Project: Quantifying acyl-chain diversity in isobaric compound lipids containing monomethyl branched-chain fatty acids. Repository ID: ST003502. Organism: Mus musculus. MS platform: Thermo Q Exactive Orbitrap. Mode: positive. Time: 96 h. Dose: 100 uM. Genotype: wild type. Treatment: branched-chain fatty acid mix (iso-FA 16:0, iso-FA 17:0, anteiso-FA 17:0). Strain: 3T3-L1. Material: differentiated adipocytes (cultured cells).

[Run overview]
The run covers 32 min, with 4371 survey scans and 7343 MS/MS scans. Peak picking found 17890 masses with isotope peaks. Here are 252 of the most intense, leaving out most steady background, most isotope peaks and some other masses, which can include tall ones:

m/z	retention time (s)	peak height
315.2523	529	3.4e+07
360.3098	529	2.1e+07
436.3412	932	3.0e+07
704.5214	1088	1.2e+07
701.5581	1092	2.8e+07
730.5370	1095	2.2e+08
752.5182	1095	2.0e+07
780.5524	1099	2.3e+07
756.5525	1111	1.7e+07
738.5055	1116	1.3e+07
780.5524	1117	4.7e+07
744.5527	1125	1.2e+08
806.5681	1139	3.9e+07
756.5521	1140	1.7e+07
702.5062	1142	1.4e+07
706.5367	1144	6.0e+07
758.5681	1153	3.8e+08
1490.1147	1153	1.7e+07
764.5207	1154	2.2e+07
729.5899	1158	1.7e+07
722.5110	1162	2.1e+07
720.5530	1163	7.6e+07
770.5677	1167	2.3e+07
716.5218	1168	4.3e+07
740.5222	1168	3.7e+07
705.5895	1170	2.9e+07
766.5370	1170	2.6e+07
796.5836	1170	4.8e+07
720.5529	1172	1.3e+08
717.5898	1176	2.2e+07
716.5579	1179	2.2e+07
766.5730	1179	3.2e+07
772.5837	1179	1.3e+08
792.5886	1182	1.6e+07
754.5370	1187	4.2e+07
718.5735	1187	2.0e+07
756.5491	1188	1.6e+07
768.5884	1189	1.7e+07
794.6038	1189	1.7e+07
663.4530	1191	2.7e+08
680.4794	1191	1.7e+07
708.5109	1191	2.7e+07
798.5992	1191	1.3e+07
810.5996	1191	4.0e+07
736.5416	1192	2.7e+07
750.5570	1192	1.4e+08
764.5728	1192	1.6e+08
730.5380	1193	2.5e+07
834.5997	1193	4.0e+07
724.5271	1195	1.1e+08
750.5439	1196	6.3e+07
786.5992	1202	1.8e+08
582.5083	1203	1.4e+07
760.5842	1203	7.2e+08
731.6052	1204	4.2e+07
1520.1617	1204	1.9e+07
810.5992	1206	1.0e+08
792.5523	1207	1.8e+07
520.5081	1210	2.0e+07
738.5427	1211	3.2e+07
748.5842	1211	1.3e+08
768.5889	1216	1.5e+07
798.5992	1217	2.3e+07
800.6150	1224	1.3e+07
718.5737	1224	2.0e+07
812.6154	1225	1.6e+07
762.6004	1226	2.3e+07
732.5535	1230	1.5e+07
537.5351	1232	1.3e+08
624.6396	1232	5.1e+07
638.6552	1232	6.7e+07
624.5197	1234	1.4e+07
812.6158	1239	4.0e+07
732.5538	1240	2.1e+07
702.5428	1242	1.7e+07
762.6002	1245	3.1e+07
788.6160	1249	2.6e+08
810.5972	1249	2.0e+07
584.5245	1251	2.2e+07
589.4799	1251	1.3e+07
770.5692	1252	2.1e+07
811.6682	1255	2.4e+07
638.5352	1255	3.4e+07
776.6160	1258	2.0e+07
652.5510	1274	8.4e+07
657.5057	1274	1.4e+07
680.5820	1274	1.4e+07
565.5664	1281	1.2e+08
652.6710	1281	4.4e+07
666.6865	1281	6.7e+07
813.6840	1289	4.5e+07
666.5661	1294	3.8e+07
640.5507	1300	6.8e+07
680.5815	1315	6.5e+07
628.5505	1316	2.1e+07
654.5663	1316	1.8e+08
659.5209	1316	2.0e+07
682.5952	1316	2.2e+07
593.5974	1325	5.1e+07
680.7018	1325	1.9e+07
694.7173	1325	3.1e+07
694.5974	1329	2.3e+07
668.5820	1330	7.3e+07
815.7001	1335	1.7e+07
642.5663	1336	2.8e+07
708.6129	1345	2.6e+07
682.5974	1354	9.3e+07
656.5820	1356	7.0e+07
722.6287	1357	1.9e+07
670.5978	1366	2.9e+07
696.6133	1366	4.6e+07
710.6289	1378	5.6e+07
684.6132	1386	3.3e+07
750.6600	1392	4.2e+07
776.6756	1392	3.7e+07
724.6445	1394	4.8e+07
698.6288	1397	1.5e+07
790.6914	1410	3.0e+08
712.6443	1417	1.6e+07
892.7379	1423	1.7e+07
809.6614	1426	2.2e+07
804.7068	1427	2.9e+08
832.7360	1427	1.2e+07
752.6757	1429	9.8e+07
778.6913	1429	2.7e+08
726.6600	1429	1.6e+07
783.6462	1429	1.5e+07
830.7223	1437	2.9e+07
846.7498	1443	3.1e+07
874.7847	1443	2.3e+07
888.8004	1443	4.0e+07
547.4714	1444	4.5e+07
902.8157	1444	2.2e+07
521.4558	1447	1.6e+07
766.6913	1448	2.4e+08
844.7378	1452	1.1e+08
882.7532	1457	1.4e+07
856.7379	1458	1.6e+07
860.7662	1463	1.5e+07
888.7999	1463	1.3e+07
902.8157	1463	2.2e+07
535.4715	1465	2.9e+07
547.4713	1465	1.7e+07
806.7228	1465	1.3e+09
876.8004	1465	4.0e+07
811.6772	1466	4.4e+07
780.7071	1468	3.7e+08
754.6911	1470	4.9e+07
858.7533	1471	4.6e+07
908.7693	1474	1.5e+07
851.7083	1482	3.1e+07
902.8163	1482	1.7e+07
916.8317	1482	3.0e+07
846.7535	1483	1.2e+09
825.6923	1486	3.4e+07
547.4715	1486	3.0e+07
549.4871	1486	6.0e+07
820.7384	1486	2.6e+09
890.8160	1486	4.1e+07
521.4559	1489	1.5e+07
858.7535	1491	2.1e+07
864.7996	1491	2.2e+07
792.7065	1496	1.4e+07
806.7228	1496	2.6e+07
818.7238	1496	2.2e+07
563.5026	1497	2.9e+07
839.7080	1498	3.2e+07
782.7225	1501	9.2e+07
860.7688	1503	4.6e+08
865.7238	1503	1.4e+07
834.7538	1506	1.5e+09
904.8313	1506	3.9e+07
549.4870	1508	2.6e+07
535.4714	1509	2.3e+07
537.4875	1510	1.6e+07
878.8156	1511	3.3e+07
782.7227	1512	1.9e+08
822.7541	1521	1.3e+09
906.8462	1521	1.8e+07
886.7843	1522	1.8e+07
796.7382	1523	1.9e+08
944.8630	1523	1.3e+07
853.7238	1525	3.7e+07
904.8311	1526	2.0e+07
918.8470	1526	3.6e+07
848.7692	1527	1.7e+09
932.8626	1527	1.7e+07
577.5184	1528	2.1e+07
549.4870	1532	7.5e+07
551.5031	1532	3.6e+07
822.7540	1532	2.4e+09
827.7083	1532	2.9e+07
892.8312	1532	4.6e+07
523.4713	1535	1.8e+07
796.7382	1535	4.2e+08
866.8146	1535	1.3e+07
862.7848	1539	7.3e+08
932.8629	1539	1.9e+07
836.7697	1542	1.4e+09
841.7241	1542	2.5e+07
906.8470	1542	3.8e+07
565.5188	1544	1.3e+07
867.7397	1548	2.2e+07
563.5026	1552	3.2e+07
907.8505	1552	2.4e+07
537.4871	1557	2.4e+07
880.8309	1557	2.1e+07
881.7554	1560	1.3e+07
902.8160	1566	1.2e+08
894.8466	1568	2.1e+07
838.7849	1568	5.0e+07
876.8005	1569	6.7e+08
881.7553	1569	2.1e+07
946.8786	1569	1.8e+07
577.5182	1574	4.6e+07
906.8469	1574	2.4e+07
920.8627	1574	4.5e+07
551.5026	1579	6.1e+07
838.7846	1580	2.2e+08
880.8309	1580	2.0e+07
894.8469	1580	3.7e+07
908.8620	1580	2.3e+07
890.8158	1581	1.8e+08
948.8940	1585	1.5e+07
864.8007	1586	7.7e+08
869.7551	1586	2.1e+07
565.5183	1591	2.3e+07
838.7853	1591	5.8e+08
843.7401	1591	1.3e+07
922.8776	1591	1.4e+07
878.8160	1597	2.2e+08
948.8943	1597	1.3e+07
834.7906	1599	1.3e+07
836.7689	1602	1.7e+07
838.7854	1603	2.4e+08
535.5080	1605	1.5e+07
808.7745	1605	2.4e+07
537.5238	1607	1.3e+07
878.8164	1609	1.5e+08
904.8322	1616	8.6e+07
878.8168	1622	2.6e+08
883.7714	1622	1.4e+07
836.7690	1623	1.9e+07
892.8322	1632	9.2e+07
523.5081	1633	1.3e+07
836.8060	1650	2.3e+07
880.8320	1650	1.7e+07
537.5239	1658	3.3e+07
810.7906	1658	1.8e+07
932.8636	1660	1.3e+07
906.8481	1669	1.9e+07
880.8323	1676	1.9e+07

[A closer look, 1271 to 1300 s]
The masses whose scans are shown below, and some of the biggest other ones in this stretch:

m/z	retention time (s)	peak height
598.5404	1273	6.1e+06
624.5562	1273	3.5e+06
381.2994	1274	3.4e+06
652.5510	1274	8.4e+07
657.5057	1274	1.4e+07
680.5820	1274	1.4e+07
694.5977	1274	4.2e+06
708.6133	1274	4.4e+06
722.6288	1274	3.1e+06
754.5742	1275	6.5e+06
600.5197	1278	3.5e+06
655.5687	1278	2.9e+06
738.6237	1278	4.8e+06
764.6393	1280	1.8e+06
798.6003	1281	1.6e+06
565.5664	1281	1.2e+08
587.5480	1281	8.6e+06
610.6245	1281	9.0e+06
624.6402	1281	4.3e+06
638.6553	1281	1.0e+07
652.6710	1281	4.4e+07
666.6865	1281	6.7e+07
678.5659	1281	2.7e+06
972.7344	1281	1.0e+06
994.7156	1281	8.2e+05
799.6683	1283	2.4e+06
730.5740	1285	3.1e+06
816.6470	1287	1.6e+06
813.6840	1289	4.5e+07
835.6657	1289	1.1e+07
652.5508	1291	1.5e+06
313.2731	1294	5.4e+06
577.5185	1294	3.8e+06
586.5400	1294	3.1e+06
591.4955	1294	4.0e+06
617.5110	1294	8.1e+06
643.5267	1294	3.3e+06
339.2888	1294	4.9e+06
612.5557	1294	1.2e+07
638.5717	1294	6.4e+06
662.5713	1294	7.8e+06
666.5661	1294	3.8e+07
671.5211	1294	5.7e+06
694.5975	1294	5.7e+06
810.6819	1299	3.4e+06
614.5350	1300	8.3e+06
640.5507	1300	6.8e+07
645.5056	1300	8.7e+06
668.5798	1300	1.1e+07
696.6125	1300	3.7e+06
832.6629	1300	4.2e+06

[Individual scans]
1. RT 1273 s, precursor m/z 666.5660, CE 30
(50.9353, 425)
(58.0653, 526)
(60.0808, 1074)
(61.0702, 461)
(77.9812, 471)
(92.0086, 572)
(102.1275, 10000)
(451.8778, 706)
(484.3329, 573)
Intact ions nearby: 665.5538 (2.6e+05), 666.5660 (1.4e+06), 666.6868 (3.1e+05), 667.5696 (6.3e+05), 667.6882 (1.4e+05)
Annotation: Tentative composition C40H76NO6+. Another ion of the same compound would help confirm this. Confidence 0.50.
Assigned peaks: 58.0653 = C3H8N+ | 60.0808 = C3H10N+ | 102.1275 = C6H16N+

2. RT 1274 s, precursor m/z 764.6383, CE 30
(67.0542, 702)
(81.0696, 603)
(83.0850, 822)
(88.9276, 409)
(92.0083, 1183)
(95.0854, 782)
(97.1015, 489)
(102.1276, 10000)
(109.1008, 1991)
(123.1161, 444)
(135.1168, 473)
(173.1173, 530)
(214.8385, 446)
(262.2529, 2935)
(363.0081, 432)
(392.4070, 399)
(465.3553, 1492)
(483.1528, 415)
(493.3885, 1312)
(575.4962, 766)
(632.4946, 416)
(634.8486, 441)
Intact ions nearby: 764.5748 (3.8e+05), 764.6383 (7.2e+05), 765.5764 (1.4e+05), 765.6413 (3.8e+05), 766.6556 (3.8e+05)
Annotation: The ion is C46H86NO7+. Confidence 0.92. Likely class: Glycerolipids. A better scan would help confirm this.
Assigned peaks: 67.0542 = C5H7+ | 81.0696 = C6H9+ | 83.0850 = C6H11+ | 95.0854 = C7H11+ | 97.1015 = C7H13+ | 109.1008 = C8H13+ | 123.1161 = C9H15+ | 135.1168 = C10H15+ | 173.1173 = C9H17O3+ | 262.2529 = C18H32N+ | 465.3553 = C28H49O5+ | 493.3885 = C30H53O5+

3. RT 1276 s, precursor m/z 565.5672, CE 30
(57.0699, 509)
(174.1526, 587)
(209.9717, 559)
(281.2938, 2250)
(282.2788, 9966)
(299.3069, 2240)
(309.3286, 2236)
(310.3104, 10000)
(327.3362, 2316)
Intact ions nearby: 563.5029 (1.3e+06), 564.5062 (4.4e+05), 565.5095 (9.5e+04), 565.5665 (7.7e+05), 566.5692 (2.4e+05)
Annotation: Tentatively N-[2-(hexadecanoylamino)ethyl]octadecanamide, CCCCCCCCCCCCCCCCCC(=O)NCCNC(=O)CCCCCCCCCCCCCCC or a related isomer (C36H72N2O2, [M+H]+). Confidence 0.64. Likely class: Fatty Acyls.
Assigned peaks: 57.0699 = C4H9+ | 281.2938 = C18H37N2+ | 282.2788 = C18H36NO+ | 310.3104 = C20H40NO+ | 327.3362 = C20H43N2O+

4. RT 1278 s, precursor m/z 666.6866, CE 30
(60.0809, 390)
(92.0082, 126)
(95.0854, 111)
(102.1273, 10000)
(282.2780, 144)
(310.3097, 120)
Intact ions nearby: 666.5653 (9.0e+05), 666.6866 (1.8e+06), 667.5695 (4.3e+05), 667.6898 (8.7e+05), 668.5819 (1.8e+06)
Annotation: Low-mass fragments fit 102.1273 C6H16N+. Tentative formulas, best first: C42H88N3O2+ 0.78.

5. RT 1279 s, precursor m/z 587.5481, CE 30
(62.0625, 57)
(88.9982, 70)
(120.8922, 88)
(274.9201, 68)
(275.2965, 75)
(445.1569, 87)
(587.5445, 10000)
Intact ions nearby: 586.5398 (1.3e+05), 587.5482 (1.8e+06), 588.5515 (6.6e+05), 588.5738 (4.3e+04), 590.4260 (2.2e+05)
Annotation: Comes out with scan 3, and the two masses fit one molecule, C36H72N2O2, as [M+H]+ there and [M+Na]+ here. The ion is then C36H72N2NaO2+.

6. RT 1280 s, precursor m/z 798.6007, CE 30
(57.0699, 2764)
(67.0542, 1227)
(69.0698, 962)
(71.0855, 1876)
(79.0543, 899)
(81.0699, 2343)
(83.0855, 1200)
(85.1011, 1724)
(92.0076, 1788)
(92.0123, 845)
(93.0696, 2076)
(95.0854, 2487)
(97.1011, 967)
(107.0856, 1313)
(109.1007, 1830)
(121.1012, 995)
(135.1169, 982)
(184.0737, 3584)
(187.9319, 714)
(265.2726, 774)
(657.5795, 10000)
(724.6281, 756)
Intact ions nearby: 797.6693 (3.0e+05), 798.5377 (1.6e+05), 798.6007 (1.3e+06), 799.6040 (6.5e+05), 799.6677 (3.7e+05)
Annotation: The ion is C45H85NO8P+. Confidence 1.00. Likely class: Glycerophospholipids.
Assigned peaks: 57.0699 = C4H9+ | 67.0542 = C5H7+ | 69.0698 = C5H9+ | 71.0855 = C5H11+ | 79.0543 = C6H7+ | 81.0699 = C6H9+ | 83.0855 = C6H11+ | 85.1011 = C6H13+ | 93.0696 = C7H9+ | 95.0854 = C7H11+ | 97.1011 = C7H13+ | 107.0856 = C8H11+ | 109.1007 = C8H13+ | 121.1012 = C9H13+ | 135.1169 = C10H15+ | 184.0737 = C5H15NO4P+ | 657.5795 = C43H77O4+ (loss of C2H8NO4P)

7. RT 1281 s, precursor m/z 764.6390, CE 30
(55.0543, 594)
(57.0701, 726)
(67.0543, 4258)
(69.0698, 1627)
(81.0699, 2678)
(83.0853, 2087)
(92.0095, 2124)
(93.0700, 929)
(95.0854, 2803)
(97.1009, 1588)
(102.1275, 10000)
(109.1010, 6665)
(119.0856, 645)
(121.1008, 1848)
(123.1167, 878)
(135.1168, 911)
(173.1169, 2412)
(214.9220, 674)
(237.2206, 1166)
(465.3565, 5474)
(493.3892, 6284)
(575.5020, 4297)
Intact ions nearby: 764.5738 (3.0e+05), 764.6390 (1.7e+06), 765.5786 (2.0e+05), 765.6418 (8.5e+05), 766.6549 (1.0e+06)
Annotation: The ion is C46H86NO7+. Confidence 0.94. Likely class: Glycerolipids.
Assigned peaks: 55.0543 = C4H7+ | 57.0701 = C4H9+ | 67.0543 = C5H7+ | 69.0698 = C5H9+ | 81.0699 = C6H9+ | 83.0853 = C6H11+ | 93.0700 = C7H9+ | 95.0854 = C7H11+ | 97.1009 = C7H13+ | 109.1010 = C8H13+ | 119.0856 = C9H11+ | 121.1008 = C9H13+ | 123.1167 = C9H15+ | 135.1168 = C10H15+ | 173.1169 = C9H17O3+ | 237.2206 = C16H29O+ | 465.3565 = C28H49O5+ | 493.3892 = C30H53O5+ | 575.5020 = C37H67O4+ (loss of C9H19NO3)

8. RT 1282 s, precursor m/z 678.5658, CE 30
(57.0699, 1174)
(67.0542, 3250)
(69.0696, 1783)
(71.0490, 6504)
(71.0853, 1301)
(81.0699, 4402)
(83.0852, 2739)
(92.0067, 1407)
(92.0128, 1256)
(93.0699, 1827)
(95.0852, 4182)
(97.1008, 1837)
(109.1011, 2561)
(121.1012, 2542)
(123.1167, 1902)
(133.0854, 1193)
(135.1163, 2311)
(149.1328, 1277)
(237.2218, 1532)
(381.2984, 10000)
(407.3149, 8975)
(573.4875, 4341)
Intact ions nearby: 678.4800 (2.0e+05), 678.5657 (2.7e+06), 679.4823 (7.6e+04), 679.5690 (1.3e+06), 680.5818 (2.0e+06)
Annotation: Likely formula C41H72O6 ([M+NH4]+, ion C41H76NO6+). Confidence 0.96. Likely class: Glycerolipids.
Assigned peaks: 57.0699 = C4H9+ | 67.0542 = C5H7+ | 69.0696 = C5H9+ | 71.0490 = C4H7O+ | 71.0853 = C5H11+ | 81.0699 = C6H9+ | 83.0852 = C6H11+ | 93.0699 = C7H9+ | 95.0852 = C7H11+ | 97.1008 = C7H13+ | 109.1011 = C8H13+ | 121.1012 = C9H13+ | 123.1167 = C9H15+ | 135.1163 = C10H15+ | 149.1328 = C11H17+ | 381.2984 = C23H41O4+ | 407.3149 = C25H43O4+ | 573.4875 = C37H65O4+ (loss of C4H11NO2)

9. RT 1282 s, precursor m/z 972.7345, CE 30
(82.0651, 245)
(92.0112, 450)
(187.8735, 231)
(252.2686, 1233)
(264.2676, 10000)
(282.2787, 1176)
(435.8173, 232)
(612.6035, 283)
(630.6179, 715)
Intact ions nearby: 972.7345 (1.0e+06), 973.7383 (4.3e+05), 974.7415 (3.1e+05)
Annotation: Likely formula C54H101NO13 ([M+H]+, ion C54H102NO13+). Confidence 0.96. Likely class: Sphingolipids.
Assigned peaks: 252.2686 = C17H34N+ | 264.2676 = C18H34N+ | 282.2787 = C18H36NO+ | 630.6179 = C42H80NO2+

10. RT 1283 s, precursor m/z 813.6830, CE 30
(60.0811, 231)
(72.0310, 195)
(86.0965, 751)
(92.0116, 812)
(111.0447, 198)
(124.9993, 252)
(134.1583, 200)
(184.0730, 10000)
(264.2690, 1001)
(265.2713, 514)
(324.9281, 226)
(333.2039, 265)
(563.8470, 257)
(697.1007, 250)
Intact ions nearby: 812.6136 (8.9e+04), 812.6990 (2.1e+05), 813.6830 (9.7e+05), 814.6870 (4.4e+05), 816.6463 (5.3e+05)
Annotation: sphingomyelin; SM 42:2;O2; C47H93N2O6P; [M+H]+.
Assigned peaks: 86.0965 = C5H12N+ | 184.0730 = C5H15NO4P+

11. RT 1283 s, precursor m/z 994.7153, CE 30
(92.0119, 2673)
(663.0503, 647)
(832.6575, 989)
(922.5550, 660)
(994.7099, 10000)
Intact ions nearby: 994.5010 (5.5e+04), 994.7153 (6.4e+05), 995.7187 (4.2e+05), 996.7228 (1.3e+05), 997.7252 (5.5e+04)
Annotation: Appears at about the same time as scan 9, and the two masses fit one molecule, C54H101NO13, as [M+H]+ there and [M+Na]+ here. [M+Na]+ of Hex2Cer 42:2;O2, C54H101NO13. Another ion of the same compound would help confirm this. Confidence 0.92.

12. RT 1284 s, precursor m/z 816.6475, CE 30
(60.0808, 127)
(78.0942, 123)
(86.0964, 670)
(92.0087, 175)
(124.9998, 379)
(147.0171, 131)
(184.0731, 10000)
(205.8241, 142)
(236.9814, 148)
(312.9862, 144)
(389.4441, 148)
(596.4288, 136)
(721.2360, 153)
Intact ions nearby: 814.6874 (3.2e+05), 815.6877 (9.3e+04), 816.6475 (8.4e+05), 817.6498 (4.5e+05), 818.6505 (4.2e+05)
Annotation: Fragments are those of a phosphatidylcholine. Mass fits PC 38:1, C46H90NO8P, as [M+H]+.
Assigned peaks: 86.0964 = C5H12N+ | 184.0731 = C5H15NO4P+

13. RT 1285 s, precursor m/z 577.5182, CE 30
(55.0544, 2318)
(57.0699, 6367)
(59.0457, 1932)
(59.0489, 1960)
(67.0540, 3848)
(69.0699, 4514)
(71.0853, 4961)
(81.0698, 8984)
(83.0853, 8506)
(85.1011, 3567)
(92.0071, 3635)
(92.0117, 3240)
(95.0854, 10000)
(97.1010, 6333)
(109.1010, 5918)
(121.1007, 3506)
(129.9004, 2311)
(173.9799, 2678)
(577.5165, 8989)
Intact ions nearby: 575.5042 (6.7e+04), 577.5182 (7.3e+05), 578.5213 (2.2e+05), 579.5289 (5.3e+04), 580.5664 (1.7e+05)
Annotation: The ion is C37H69O4+. Confidence 1.00. Likely class: Glycerolipids.
Assigned peaks: 55.0544 = C4H7+ | 57.0699 = C4H9+ | 59.0489 = C3H7O+ | 67.0540 = C5H7+ | 69.0699 = C5H9+ | 71.0853 = C5H11+ | 81.0698 = C6H9+ | 83.0853 = C6H11+ | 85.1011 = C6H13+ | 95.0854 = C7H11+ | 97.1010 = C7H13+ | 109.1010 = C8H13+ | 121.1007 = C9H13+ | 577.5165 = C37H69O4+ (precursor)

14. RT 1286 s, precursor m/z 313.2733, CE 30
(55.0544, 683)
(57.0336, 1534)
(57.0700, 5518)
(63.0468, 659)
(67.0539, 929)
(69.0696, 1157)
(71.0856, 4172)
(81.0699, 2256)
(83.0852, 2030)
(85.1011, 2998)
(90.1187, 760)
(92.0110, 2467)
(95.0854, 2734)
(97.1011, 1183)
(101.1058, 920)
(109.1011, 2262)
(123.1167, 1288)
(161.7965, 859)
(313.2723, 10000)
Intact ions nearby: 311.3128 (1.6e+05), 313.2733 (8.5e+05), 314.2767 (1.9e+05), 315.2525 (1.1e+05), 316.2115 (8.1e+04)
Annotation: The ion is C19H37O3+. Confidence 1.00. Likely class: Glycerolipids.
Assigned peaks: 55.0544 = C4H7+ | 57.0336 = C3H5O+ | 57.0700 = C4H9+ | 67.0539 = C5H7+ | 69.0696 = C5H9+ | 71.0856 = C5H11+ | 81.0699 = C6H9+ | 83.0852 = C6H11+ | 85.1011 = C6H13+ | 95.0854 = C7H11+ | 97.1011 = C7H13+ | 109.1011 = C8H13+ | 123.1167 = C9H15+ (loss of C10H22O3) | 313.2723 = C19H37O3+ (precursor)

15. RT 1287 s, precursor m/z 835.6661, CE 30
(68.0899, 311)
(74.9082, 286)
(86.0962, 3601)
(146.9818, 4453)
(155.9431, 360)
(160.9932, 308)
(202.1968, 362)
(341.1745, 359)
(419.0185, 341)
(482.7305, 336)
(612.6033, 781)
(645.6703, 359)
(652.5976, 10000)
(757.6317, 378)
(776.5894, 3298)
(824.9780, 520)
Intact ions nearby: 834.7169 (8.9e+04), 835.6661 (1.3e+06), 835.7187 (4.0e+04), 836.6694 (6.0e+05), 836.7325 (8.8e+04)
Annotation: Elutes with scan 10, and the two masses fit one molecule, C47H93N2O6P, as [M+H]+ there and [M+Na]+ here. [M+Na]+ of SM 42:2;O2, C47H93N2O6P. Confidence 0.95.
Assigned peaks: 86.0962 = C5H12N+ | 146.9818 = C2H5NaO4P+ | 612.6033 = C40H79NNaO+ | 652.5976 = C42H79NNaO2+ (loss of C5H14NO4P) | 776.5894 = C44H84NNaO6P+ (loss of C3H9N)

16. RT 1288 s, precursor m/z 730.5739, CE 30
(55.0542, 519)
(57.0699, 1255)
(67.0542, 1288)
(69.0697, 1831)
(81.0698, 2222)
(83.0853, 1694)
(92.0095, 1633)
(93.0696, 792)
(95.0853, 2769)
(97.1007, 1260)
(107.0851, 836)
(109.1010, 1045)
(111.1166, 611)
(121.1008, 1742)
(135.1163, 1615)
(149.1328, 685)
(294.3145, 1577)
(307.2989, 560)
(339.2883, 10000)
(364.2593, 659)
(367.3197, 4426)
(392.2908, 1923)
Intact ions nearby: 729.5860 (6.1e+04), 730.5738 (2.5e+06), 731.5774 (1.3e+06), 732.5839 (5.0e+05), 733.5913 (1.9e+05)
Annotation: The ion is C41H81NO7P+. Confidence 1.00. Likely class: Glycerophospholipids.
Assigned peaks: 55.0542 = C4H7+ | 57.0699 = C4H9+ | 67.0542 = C5H7+ | 69.0697 = C5H9+ | 81.0698 = C6H9+ | 83.0853 = C6H11+ | 93.0696 = C7H9+ | 95.0853 = C7H11+ | 97.1007 = C7H13+ | 107.0851 = C8H11+ | 109.1010 = C8H13+ | 111.1166 = C8H15+ | 121.1008 = C9H13+ | 135.1163 = C10H15+ | 149.1328 = C11H17+ | 294.3145 = C20H40N+ | 307.2989 = C21H39O+ | 339.2883 = C21H39O3+ | 364.2593 = C18H39NO4P+ | 367.3197 = C23H43O3+ | 392.2908 = C20H43NO4P+

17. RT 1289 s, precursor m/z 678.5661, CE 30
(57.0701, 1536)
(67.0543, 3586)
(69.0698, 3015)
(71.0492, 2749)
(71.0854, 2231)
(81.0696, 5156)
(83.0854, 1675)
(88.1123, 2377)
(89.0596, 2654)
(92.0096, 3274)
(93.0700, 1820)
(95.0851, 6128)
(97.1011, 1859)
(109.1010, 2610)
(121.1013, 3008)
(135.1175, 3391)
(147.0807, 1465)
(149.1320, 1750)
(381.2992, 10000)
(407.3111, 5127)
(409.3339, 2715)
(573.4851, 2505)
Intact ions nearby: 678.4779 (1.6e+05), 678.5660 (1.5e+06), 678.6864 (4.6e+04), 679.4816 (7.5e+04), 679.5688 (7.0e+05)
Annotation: The ion is C41H76NO6+. Confidence 0.94. Likely class: Glycerolipids.
Assigned peaks: 57.0701 = C4H9+ | 67.0543 = C5H7+ | 69.0698 = C5H9+ | 71.0492 = C4H7O+ | 71.0854 = C5H11+ | 81.0696 = C6H9+ | 83.0854 = C6H11+ | 93.0700 = C7H9+ | 95.0851 = C7H11+ | 97.1011 = C7H13+ | 109.1010 = C8H13+ | 121.1013 = C9H13+ | 147.0807 = C10H11O+ | 149.1320 = C11H17+ | 381.2992 = C23H41O4+ | 573.4851 = C37H65O4+ (loss of C4H11NO2)

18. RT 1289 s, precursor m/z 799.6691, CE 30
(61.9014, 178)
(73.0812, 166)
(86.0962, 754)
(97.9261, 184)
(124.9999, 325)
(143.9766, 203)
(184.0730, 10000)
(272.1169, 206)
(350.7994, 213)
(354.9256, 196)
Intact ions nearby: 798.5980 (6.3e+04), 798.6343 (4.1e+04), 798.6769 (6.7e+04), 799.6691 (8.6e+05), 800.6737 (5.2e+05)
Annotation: [M+H]+ of SM 41:2;O2, C46H91N2O6P (rule-based lipid annotation).
Assigned peaks: 86.0962 = C5H12N+ | 184.0730 = C5H15NO4P+

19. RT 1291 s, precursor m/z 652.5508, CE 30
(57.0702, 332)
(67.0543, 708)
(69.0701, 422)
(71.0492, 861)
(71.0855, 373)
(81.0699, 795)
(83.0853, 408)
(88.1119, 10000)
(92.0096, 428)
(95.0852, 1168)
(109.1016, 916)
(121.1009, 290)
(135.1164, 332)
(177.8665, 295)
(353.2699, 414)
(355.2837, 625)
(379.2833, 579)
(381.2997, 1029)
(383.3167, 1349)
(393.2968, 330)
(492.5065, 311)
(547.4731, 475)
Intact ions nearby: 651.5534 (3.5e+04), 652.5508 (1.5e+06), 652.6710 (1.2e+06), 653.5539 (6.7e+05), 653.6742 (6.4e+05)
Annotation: The ion is C39H74NO6+. Confidence 0.96.
Assigned peaks: 67.0543 = C5H7+ | 69.0701 = C5H9+ | 71.0492 = C4H7O+ | 81.0699 = C6H9+ | 83.0853 = C6H11+ | 95.0852 = C7H11+ | 109.1016 = C8H13+ | 355.2837 = C21H39O4+ | 379.2833 = C23H39O4+ | 381.2997 = C23H41O4+

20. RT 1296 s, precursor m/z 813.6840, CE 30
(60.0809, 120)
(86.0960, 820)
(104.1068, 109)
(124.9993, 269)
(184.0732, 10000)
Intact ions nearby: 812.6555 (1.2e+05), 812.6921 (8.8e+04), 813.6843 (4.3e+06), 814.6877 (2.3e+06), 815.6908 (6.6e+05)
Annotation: Level 3: SM 42:2;O2 | C47H93N2O6P | [M+H]+. Only the total of carbons and double bonds is known.
Assigned peaks: 86.0960 = C5H12N+ | 184.0732 = C5H15NO4P+

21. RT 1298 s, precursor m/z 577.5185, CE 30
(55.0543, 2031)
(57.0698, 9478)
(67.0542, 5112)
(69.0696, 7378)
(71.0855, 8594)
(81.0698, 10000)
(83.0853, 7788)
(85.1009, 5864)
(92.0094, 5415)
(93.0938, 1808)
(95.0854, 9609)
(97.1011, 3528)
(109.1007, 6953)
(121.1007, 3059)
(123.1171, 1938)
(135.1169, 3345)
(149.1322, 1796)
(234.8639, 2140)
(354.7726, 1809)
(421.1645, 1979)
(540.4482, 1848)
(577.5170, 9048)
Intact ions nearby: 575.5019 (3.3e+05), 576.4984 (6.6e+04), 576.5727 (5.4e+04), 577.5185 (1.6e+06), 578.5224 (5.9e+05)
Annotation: The ion is C37H69O4+. Confidence 1.00. Likely class: Glycerolipids.
Assigned peaks: 55.0543 = C4H7+ | 57.0698 = C4H9+ | 67.0542 = C5H7+ | 69.0696 = C5H9+ | 71.0855 = C5H11+ | 81.0698 = C6H9+ | 83.0853 = C6H11+ | 85.1009 = C6H13+ | 95.0854 = C7H11+ | 97.1011 = C7H13+ | 109.1007 = C8H13+ | 121.1007 = C9H13+ | 123.1171 = C9H15+ | 135.1169 = C10H15+ | 149.1322 = C11H17+ | 577.5170 = C37H69O4+ (precursor)

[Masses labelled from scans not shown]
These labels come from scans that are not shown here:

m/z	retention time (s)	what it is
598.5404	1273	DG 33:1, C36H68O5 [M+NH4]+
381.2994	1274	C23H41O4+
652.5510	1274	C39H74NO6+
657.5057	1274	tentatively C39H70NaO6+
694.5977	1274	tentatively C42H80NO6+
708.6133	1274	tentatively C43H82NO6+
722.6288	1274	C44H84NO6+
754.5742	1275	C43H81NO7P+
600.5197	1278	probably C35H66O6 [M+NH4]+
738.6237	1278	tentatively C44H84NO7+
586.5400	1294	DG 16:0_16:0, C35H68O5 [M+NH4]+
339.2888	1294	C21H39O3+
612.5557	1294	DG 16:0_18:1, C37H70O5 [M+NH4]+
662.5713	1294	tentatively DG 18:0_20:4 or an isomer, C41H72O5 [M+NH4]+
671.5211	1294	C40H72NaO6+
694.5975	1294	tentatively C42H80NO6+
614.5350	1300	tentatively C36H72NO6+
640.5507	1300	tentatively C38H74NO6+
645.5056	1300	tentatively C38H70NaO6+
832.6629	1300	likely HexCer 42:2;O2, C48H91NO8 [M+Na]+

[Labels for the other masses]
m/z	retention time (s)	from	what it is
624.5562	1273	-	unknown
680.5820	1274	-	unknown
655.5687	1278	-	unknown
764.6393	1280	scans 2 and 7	probably C46H86NO7+
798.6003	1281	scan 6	C45H85NO8P+
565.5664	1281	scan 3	tentatively N-[2-(hexadecanoylamino)ethyl]octadecanamide or an isomer, C36H72N2O2 [M+H]+, usually a lab contaminant
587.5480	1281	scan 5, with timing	probably [M+Na]+ of the molecule that gives 565.5664 (tentatively N-[2-(hexadecanoylamino)ethyl]octadecanamide or an isomer), usually a lab contaminant
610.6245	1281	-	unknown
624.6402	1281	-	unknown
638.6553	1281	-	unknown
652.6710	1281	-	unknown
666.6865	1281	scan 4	unknown
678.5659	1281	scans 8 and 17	probably C41H72O6 [M+NH4]+
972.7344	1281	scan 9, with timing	probably [M+H]+ of the molecule that gives 994.7156 (likely Hex2Cer 42:2;O2)
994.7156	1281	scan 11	likely Hex2Cer 42:2;O2, C54H101NO13 [M+Na]+
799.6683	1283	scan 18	SM 41:2;O2, C46H91N2O6P [M+H]+
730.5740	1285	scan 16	C41H81NO7P+
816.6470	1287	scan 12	PC 38:1, C46H90NO8P [M+H]+
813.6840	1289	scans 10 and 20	SM 42:2;O2, C47H93N2O6P [M+H]+
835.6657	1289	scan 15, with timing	probably [M+Na]+ of the molecule that gives 813.6840 (SM 42:2;O2)
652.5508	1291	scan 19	C39H74NO6+
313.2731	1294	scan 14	C19H37O3+
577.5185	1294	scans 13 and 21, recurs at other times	C37H69O4+ (perhaps background, or a peak's tail)
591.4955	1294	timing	probably [M+Na]+ of the molecule that gives 586.5400 (DG 16:0_16:0)
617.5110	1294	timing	probably [M+Na]+ of the molecule that gives 612.5557 (DG 16:0_18:1)
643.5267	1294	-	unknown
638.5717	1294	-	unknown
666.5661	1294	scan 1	tentatively C40H76NO6+
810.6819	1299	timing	probably [M+H]+ of the molecule that gives 832.6629 (likely HexCer 42:2;O2)
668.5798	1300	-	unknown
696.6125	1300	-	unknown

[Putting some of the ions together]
- At 1281 s, 2 masses probably come from one molecule, likely Hex2Cer 42:2;O2 (C54H101NO13): 994.7156 [M+Na]+ and 972.7344 [M+H]+.
- At 1281 s, 2 masses probably come from one molecule, tentatively N-[2-(hexadecanoylamino)ethyl]octadecanamide or an isomer (C36H72N2O2), usually a lab contaminant: 565.5664 [M+H]+ and 587.5480 [M+Na]+.
- At 1289 s, 2 masses probably come from one molecule, SM 42:2;O2 (C47H93N2O6P): 813.6840 [M+H]+ and 835.6657 [M+Na]+.
- At 1294 s, 2 masses probably come from one molecule, DG 16:0_16:0 (C35H68O5): 586.5400 [M+NH4]+ and 591.4955 [M+Na]+.
- At 1294 s, 2 masses probably come from one molecule, DG 16:0_18:1 (C37H70O5): 612.5557 [M+NH4]+ and 617.5110 [M+Na]+.
- At 1300 s, 2 masses probably come from one molecule, likely HexCer 42:2;O2 (C48H91NO8): 832.6629 [M+Na]+ and 810.6819 [M+H]+.